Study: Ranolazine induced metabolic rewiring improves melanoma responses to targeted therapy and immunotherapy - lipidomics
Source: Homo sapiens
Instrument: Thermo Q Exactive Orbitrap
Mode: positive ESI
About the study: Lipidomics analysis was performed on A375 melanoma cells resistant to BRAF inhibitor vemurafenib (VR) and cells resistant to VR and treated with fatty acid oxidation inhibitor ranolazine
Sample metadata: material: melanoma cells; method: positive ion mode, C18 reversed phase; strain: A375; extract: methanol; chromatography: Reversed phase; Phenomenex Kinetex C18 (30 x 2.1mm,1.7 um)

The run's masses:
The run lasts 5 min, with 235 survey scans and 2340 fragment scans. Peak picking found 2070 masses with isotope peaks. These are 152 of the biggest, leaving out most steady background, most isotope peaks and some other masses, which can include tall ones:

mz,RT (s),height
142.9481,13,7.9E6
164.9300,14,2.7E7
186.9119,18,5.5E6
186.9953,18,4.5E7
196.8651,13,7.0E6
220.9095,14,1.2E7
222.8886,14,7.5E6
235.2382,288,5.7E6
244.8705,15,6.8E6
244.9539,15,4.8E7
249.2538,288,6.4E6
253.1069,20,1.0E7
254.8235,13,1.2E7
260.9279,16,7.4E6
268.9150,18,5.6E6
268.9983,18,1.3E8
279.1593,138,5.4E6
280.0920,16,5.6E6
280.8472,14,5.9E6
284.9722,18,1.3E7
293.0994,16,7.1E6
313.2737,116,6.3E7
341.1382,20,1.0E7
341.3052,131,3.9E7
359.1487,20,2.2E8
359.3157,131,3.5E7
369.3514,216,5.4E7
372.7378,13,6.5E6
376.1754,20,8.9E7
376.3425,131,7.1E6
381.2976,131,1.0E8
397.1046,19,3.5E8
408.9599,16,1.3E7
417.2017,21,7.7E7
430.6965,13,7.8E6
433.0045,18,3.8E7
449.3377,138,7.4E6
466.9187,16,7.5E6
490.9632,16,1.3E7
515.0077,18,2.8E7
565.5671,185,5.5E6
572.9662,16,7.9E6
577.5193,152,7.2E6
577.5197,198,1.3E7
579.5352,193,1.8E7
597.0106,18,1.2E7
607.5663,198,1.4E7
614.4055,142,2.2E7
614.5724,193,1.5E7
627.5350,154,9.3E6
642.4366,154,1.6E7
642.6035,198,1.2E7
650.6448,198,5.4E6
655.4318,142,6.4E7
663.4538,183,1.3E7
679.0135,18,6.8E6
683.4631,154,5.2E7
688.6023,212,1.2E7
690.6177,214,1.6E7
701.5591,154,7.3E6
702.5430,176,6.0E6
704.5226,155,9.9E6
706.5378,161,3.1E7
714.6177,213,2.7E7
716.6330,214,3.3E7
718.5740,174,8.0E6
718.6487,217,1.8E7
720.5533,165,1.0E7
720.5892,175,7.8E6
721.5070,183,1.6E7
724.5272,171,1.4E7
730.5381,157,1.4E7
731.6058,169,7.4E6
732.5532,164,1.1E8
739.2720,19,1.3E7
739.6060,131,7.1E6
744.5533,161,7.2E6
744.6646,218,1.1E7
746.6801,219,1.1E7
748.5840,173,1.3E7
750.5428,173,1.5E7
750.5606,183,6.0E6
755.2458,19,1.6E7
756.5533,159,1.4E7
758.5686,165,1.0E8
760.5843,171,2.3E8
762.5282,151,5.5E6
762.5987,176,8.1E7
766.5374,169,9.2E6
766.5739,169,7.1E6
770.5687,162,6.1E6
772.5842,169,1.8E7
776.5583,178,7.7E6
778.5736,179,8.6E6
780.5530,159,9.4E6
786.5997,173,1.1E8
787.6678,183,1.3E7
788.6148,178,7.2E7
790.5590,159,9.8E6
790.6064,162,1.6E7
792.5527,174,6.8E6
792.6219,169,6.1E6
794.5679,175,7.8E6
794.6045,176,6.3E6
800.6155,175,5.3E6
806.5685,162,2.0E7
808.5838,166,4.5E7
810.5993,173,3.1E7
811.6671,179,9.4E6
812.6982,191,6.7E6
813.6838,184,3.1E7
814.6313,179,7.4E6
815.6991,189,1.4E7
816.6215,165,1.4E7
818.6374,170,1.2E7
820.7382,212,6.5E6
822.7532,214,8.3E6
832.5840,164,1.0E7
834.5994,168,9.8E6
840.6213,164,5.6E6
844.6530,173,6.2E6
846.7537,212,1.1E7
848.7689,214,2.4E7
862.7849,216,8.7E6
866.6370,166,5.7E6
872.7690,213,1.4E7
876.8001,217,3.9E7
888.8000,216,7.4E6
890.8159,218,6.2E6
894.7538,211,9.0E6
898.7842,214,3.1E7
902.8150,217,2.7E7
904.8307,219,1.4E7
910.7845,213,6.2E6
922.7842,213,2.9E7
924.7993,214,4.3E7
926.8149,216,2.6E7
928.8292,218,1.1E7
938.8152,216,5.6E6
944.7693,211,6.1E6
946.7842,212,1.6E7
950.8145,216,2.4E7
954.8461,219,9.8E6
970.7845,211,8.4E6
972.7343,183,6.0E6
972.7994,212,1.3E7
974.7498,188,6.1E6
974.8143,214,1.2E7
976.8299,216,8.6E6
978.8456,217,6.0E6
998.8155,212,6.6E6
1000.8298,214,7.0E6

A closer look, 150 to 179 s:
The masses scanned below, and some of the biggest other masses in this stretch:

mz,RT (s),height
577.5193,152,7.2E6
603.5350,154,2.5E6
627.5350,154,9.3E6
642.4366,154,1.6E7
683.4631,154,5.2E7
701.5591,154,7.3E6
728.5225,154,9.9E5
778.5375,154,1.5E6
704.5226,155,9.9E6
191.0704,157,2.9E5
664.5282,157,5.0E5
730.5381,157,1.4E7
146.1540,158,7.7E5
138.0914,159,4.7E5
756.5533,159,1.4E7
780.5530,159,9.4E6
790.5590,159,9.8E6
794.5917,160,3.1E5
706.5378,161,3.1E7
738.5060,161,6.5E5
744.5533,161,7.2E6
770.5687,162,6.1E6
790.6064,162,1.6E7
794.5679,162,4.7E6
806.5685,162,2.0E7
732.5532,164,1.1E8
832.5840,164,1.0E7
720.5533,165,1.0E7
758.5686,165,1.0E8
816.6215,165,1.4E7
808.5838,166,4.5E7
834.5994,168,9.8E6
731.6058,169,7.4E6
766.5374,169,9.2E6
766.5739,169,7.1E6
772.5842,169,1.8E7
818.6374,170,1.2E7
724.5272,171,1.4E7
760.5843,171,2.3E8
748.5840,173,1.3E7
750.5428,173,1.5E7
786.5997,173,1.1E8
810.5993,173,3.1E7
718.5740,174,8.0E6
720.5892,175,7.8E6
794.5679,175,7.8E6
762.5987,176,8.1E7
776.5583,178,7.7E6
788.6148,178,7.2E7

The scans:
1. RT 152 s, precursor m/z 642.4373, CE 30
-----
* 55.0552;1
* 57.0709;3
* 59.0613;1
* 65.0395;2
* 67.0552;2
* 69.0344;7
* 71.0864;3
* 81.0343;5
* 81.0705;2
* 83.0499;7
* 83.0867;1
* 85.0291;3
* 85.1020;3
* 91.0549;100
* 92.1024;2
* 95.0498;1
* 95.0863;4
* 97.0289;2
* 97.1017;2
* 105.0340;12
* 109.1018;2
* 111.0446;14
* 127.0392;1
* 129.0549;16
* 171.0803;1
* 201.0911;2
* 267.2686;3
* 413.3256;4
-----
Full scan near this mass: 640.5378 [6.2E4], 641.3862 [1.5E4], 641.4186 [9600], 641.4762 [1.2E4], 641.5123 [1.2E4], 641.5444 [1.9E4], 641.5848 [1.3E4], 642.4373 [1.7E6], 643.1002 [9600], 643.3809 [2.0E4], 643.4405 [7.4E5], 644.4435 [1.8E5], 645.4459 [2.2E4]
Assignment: Ion C38H60NO7+, likely [M+NH4]+ of C38H56O7; structure open. (p = 0.94).
Assigned peaks: 129.0549: C6H9O3+ | 111.0446: C6H7O2+ | 105.0340: C7H5O+ | 95.0863: C7H11+ | 91.0549: C7H7+ | 83.0499: C5H7O+ | 81.0343: C5H5O+ | 69.0344: C4H5O+
Chance of each structure for C38H56O7 [M+NH4]+: CCCCCCCCCCCCCCCCCC(=O)OCC(O)C1OC(c2ccccc2)OC2COC(c3ccccc3)OC21 0.12 | CC(C)CCCCCCCCCCCCCCC(=O)OCC(O)C1OC(c2ccccc2)OC2COC(c3ccccc3)OC21 0.04 | not listed 0.84

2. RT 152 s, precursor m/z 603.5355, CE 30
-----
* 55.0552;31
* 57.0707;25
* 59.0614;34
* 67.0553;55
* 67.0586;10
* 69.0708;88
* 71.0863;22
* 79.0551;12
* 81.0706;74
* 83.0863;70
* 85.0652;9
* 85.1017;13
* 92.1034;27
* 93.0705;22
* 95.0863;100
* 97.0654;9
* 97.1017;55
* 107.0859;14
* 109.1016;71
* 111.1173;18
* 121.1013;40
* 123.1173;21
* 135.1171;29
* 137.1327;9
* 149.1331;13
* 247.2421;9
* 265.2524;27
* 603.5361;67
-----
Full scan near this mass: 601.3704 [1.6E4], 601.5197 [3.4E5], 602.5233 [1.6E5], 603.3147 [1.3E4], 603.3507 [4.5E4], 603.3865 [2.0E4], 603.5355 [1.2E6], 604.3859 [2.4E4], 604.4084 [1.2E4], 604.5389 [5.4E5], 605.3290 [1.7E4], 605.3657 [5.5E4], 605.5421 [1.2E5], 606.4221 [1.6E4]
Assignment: Ion C39H71O4+, likely [M+H-H2O]+ of C39H72O5; structure open. (p = 0.94). Likely class: Glycerolipids.
Assigned peaks: 603.5361: C39H71O4+ precursor | 149.1331: C11H17+ | 137.1327: C10H17+ | 135.1171: C10H15+ | 123.1173: C9H15+ | 121.1013: C9H13+ | 111.1173: C8H15+ | 109.1016: C8H13+ | 107.0859: C8H11+ | 97.1017: C7H13+ | 97.0654: C6H9O+ | 95.0863: C7H11+ | 93.0705: C7H9+ | 85.1017: C6H13+ | 85.0652: C5H9O+ | 83.0863: C6H11+ | 81.0706: C6H9+ | 79.0551: C6H7+ | 71.0863: C5H11+ | 69.0708: C5H9+ | 67.0553: C5H7+ | 57.0707: C4H9+ | 55.0552: C4H7+

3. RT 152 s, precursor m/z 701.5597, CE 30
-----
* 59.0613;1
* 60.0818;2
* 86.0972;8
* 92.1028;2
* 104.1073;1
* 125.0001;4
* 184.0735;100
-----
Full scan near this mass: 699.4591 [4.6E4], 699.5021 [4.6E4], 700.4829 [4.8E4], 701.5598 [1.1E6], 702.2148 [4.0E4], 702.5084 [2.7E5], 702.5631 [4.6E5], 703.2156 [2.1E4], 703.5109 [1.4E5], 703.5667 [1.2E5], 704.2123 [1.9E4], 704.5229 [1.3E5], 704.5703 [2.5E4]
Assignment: Lipid: SM 34:2;O2 (C39H77N2O6P, [M+H]+). Only the total of carbons and double bonds is known.
Assigned peaks: 184.0735: C5H15NO4P+ | 86.0972: C5H12N+

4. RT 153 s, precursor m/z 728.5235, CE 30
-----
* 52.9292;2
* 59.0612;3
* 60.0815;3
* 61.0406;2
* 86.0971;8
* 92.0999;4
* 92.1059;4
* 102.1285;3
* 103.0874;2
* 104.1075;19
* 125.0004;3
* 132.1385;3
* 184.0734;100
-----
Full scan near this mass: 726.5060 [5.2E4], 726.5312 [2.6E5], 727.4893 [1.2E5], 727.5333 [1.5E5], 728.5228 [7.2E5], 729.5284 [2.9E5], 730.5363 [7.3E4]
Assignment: Fragments are those of a phosphatidylcholine. Mass fits PC 32:3, C40H74NO8P, as [M+H]+.
Assigned peaks: 184.0734: C5H15NO4P+ | 104.1075: C5H14NO+ | 86.0971: C5H12N+

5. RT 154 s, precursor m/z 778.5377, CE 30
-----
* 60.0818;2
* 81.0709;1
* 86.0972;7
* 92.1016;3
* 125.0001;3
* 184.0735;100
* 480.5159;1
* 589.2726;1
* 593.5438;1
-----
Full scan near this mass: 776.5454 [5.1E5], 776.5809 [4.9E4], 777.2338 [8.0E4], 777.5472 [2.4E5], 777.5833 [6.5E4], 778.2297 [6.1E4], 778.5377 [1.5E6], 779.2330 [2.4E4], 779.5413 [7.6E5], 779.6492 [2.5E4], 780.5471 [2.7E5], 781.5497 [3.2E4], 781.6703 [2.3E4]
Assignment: Ion formula probably C42H78NNaO8P+. (p = 0.90). Likely class: Glycerophospholipids. Another ion of the same compound would help confirm this.
Assigned peaks: 86.0972: C5H12N+

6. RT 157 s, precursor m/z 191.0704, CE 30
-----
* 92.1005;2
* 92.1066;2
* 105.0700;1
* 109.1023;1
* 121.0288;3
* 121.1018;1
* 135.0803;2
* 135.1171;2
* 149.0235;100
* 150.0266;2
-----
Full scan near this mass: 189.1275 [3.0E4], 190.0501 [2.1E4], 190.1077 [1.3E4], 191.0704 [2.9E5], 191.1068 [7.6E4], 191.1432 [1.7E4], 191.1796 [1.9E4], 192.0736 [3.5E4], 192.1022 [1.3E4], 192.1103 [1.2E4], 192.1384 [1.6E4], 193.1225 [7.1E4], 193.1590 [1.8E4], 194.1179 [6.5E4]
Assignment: The ion is C11H11O3+. (p = 0.99).
Assigned peaks: 149.0235: C8H5O3+ loss of C3H6
Chance of each structure for C11H12O4 [M+H-H2O]+: 2-propoxycarbonylbenzoic acid, CCCOC(=O)c1ccccc1C(=O)O 0.40 | not listed 0.60

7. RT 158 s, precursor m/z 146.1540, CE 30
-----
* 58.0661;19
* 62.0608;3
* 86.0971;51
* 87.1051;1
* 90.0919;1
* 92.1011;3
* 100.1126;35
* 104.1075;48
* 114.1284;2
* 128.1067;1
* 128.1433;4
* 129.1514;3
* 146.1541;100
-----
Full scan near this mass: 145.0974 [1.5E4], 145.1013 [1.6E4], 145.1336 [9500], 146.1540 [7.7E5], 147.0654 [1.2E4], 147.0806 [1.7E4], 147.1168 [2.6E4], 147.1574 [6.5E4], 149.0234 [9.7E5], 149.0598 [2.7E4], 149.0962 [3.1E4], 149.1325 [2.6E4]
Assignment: Ion C8H20NO+, likely [M+H]+ of C8H19NO; structure open. (p = 0.90). Likely class: Organonitrogen compounds.
Assigned peaks: 146.1541: C8H20NO+ precursor | 128.1433: C8H18N+ loss of H2O | 104.1075: C5H14NO+ loss of C3H6 | 100.1126: C6H14N+ loss of C2H6O | 86.0971: C5H12N+ loss of C3H8O | 62.0608: C2H8NO+ loss of C6H12 | 58.0661: C3H8N+ loss of C5H12O
Chance of each structure for C8H19NO [M+H]+: N-ethyl-N-propylpropan-1-amine oxide, CCC[N+]([O-])(CC)CCC 0.31 | CCCC[N+](C)([O-])CCC (in silico) 0.06 | not listed 0.63

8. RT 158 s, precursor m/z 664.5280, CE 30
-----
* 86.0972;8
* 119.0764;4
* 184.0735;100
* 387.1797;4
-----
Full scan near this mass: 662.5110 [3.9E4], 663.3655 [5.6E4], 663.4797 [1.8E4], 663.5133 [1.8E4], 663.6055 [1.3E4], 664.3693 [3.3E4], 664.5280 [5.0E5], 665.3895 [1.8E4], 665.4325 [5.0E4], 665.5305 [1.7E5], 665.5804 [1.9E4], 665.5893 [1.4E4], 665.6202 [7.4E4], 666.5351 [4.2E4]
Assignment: Ion C36H75NO7P+, likely [M+H]+ of C36H74NO7P; structure open. (p = 0.82). Likely class: Glycerophospholipids.
Assigned peaks: 184.0735: C5H15NO4P+ | 86.0972: C5H12N+

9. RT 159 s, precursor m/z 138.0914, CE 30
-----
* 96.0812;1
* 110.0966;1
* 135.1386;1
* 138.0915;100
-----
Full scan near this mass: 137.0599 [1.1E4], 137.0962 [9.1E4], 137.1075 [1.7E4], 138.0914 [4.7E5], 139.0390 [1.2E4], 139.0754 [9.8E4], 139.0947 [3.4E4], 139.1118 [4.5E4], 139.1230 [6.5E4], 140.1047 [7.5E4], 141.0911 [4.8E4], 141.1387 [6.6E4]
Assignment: The ion is C8H12NO+. (p = 0.97).
Assigned peaks: 138.0915: C8H12NO+ precursor | 110.0966: C7H12N+ loss of CO | 96.0812: C6H10N+ loss of C2H2O

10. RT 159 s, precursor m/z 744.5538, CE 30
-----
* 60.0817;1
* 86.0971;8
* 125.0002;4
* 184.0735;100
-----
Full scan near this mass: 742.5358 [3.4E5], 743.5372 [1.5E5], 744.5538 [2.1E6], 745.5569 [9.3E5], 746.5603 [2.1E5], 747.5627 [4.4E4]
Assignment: Ion C41H79NO8P+, likely [M+H]+ of C41H78NO8P; structure open. (p = 1.00). Likely class: Glycerophospholipids.
Assigned peaks: 184.0735: C5H15NO4P+ | 86.0971: C5H12N+

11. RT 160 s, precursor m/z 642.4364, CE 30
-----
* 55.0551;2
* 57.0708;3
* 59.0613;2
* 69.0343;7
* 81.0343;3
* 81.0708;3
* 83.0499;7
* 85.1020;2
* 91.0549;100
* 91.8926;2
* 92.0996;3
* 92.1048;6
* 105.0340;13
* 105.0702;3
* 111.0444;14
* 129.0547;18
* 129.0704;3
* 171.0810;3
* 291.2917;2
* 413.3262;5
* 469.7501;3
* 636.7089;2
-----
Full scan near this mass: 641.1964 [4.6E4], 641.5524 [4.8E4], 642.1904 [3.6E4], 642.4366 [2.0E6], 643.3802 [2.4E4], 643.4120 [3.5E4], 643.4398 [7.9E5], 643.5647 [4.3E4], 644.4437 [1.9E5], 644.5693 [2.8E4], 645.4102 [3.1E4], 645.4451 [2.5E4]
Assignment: Ion C38H60NO7+, likely [M+NH4]+ of C38H56O7; structure open. (p = 0.91).
Assigned peaks: 129.0547: C6H9O3+ | 111.0444: C6H7O2+ | 105.0340: C7H5O+ | 91.0549: C7H7+ | 83.0499: C5H7O+ | 69.0343: C4H5O+

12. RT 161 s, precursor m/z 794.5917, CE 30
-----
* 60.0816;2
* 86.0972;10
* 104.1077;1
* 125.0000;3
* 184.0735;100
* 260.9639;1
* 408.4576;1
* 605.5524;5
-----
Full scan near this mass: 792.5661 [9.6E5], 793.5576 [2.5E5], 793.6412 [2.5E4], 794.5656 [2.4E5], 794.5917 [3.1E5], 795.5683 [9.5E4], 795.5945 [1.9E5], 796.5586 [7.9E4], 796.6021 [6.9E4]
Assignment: Tentatively the lipid PC O-34:1;O3 (C42H84NO10P, [M+H]+). (p = 0.66).
Assigned peaks: 605.5524: C39H73O4+ | 184.0735: C5H15NO4P+ | 86.0972: C5H12N+

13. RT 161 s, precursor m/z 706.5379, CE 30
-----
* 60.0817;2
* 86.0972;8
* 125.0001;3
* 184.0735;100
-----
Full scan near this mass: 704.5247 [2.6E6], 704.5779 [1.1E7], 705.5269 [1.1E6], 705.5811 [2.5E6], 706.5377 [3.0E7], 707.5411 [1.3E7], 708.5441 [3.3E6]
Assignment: [M+H]+ of PC 30:0, C38H76NO8P. (p = 0.93).
Assigned peaks: 184.0735: C5H15NO4P+ | 86.0972: C5H12N+

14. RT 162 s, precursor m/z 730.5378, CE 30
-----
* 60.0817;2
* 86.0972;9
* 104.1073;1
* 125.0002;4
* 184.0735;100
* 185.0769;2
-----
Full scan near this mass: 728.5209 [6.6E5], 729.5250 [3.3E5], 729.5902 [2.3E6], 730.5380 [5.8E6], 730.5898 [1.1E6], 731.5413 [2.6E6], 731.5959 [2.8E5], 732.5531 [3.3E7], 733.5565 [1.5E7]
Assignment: PC 32:2, C40H76NO8P, [M+H]+; phosphatidylcholine by its class-specific fragments.
Assigned peaks: 184.0735: C5H15NO4P+ | 86.0972: C5H12N+

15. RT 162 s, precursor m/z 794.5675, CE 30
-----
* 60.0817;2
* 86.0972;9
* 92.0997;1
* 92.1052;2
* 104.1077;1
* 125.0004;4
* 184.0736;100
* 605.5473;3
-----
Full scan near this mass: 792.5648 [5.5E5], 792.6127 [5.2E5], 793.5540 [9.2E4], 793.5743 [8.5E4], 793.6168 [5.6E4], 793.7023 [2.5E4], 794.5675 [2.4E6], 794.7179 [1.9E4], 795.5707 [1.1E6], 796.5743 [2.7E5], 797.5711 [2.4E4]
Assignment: The ion is C45H81NO8P+. (p = 1.00). Likely class: Glycerophospholipids.
Assigned peaks: 184.0736: C5H15NO4P+ | 125.0004: C2H6O4P+ | 86.0972: C5H12N+

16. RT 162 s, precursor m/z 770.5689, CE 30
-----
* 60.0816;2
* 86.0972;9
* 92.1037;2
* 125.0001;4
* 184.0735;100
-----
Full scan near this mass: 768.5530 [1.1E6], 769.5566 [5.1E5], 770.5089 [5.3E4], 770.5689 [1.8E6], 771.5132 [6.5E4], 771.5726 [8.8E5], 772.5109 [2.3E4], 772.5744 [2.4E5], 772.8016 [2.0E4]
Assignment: The ion is C43H81NO8P+. (p = 1.00). Likely class: Glycerophospholipids.
Assigned peaks: 184.0735: C5H15NO4P+ | 86.0972: C5H12N+

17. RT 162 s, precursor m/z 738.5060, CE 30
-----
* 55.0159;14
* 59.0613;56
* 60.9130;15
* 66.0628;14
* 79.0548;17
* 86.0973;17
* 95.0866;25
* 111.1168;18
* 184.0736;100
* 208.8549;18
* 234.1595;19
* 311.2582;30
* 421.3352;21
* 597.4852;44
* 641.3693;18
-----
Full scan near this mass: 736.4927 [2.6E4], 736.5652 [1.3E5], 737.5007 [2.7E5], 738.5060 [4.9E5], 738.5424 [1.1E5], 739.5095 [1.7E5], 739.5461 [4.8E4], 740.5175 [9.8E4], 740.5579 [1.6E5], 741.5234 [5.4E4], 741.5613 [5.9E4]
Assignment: The ion is C39H74NNaO8P+. (p = 0.98). Likely class: Glycerophospholipids. Another ion of the same compound would help confirm this.
Assigned peaks: 421.3352: C26H45O4+ | 111.1168: C8H15+ | 95.0866: C7H11+ | 86.0973: C5H12N+ | 79.0548: C6H7+ | 55.0159: CH4NaO+

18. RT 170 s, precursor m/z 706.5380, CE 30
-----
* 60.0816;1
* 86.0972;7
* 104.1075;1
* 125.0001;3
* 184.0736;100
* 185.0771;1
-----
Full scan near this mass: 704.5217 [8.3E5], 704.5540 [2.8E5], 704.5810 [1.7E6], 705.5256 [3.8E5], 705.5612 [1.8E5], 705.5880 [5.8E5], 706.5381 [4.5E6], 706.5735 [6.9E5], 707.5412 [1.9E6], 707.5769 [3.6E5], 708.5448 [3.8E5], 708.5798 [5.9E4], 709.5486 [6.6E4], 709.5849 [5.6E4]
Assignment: phosphatidylcholine; PC 30:0; C38H76NO8P; [M+H]+. Only the total of carbons and double bonds is known.
Assigned peaks: 184.0736: C5H15NO4P+ | 86.0972: C5H12N+

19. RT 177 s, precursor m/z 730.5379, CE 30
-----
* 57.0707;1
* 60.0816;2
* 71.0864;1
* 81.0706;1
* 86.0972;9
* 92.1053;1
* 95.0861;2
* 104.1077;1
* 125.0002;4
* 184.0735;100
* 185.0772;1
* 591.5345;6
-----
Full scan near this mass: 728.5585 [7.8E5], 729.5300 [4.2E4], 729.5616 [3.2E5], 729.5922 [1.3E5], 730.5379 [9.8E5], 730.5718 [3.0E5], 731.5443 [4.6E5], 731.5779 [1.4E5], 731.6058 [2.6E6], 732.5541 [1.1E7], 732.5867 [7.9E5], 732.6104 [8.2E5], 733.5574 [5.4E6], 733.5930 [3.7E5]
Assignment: PC 32:2, C40H76NO8P, [M+H]+; phosphatidylcholine by its class-specific fragments. Only the total of carbons and double bonds is known.
Assigned peaks: 184.0735: C5H15NO4P+ | 86.0972: C5H12N+

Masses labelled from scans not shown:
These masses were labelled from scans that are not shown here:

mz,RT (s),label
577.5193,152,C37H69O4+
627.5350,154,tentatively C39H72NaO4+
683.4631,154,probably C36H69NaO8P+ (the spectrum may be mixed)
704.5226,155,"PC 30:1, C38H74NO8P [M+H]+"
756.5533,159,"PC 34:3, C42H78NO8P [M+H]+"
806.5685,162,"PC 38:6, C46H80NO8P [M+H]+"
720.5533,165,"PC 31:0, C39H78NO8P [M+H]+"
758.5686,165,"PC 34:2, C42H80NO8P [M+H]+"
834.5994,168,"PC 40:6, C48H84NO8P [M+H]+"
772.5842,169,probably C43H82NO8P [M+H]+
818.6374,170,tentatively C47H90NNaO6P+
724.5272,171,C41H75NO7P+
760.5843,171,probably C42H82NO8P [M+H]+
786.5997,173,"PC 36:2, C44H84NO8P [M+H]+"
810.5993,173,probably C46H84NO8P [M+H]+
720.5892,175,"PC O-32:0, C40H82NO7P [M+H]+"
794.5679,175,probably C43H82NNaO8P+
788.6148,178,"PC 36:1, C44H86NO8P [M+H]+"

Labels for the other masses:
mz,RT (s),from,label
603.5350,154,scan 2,probably C39H72O5 [M+H-H2O]+
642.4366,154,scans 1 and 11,probably C38H56O7 [M+NH4]+
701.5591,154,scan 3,"SM 34:2;O2, C39H77N2O6P [M+H]+"
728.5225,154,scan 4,"PC 32:3, C40H74NO8P [M+H]+"
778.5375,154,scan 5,tentatively C42H78NNaO8P+
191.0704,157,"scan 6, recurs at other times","C11H11O3+ (perhaps background, or a peak's tail)"
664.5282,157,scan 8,probably C36H74NO7P [M+H]+
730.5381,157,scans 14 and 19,"PC 32:2, C40H76NO8P [M+H]+"
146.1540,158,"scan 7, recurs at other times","probably C8H19NO [M+H]+ (perhaps background, or a peak's tail)"
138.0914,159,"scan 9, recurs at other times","C8H12NO+ (perhaps background, or a peak's tail)"
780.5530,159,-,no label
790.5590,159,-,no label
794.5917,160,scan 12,"tentatively PC O-34:1;O3, C42H84NO10P [M+H]+"
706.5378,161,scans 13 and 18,"PC 30:0, C38H76NO8P [M+H]+"
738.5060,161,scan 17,probably C39H74NNaO8P+
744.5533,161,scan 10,probably C41H78NO8P [M+H]+
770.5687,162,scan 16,C43H81NO8P+
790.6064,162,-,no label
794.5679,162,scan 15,C45H81NO8P+
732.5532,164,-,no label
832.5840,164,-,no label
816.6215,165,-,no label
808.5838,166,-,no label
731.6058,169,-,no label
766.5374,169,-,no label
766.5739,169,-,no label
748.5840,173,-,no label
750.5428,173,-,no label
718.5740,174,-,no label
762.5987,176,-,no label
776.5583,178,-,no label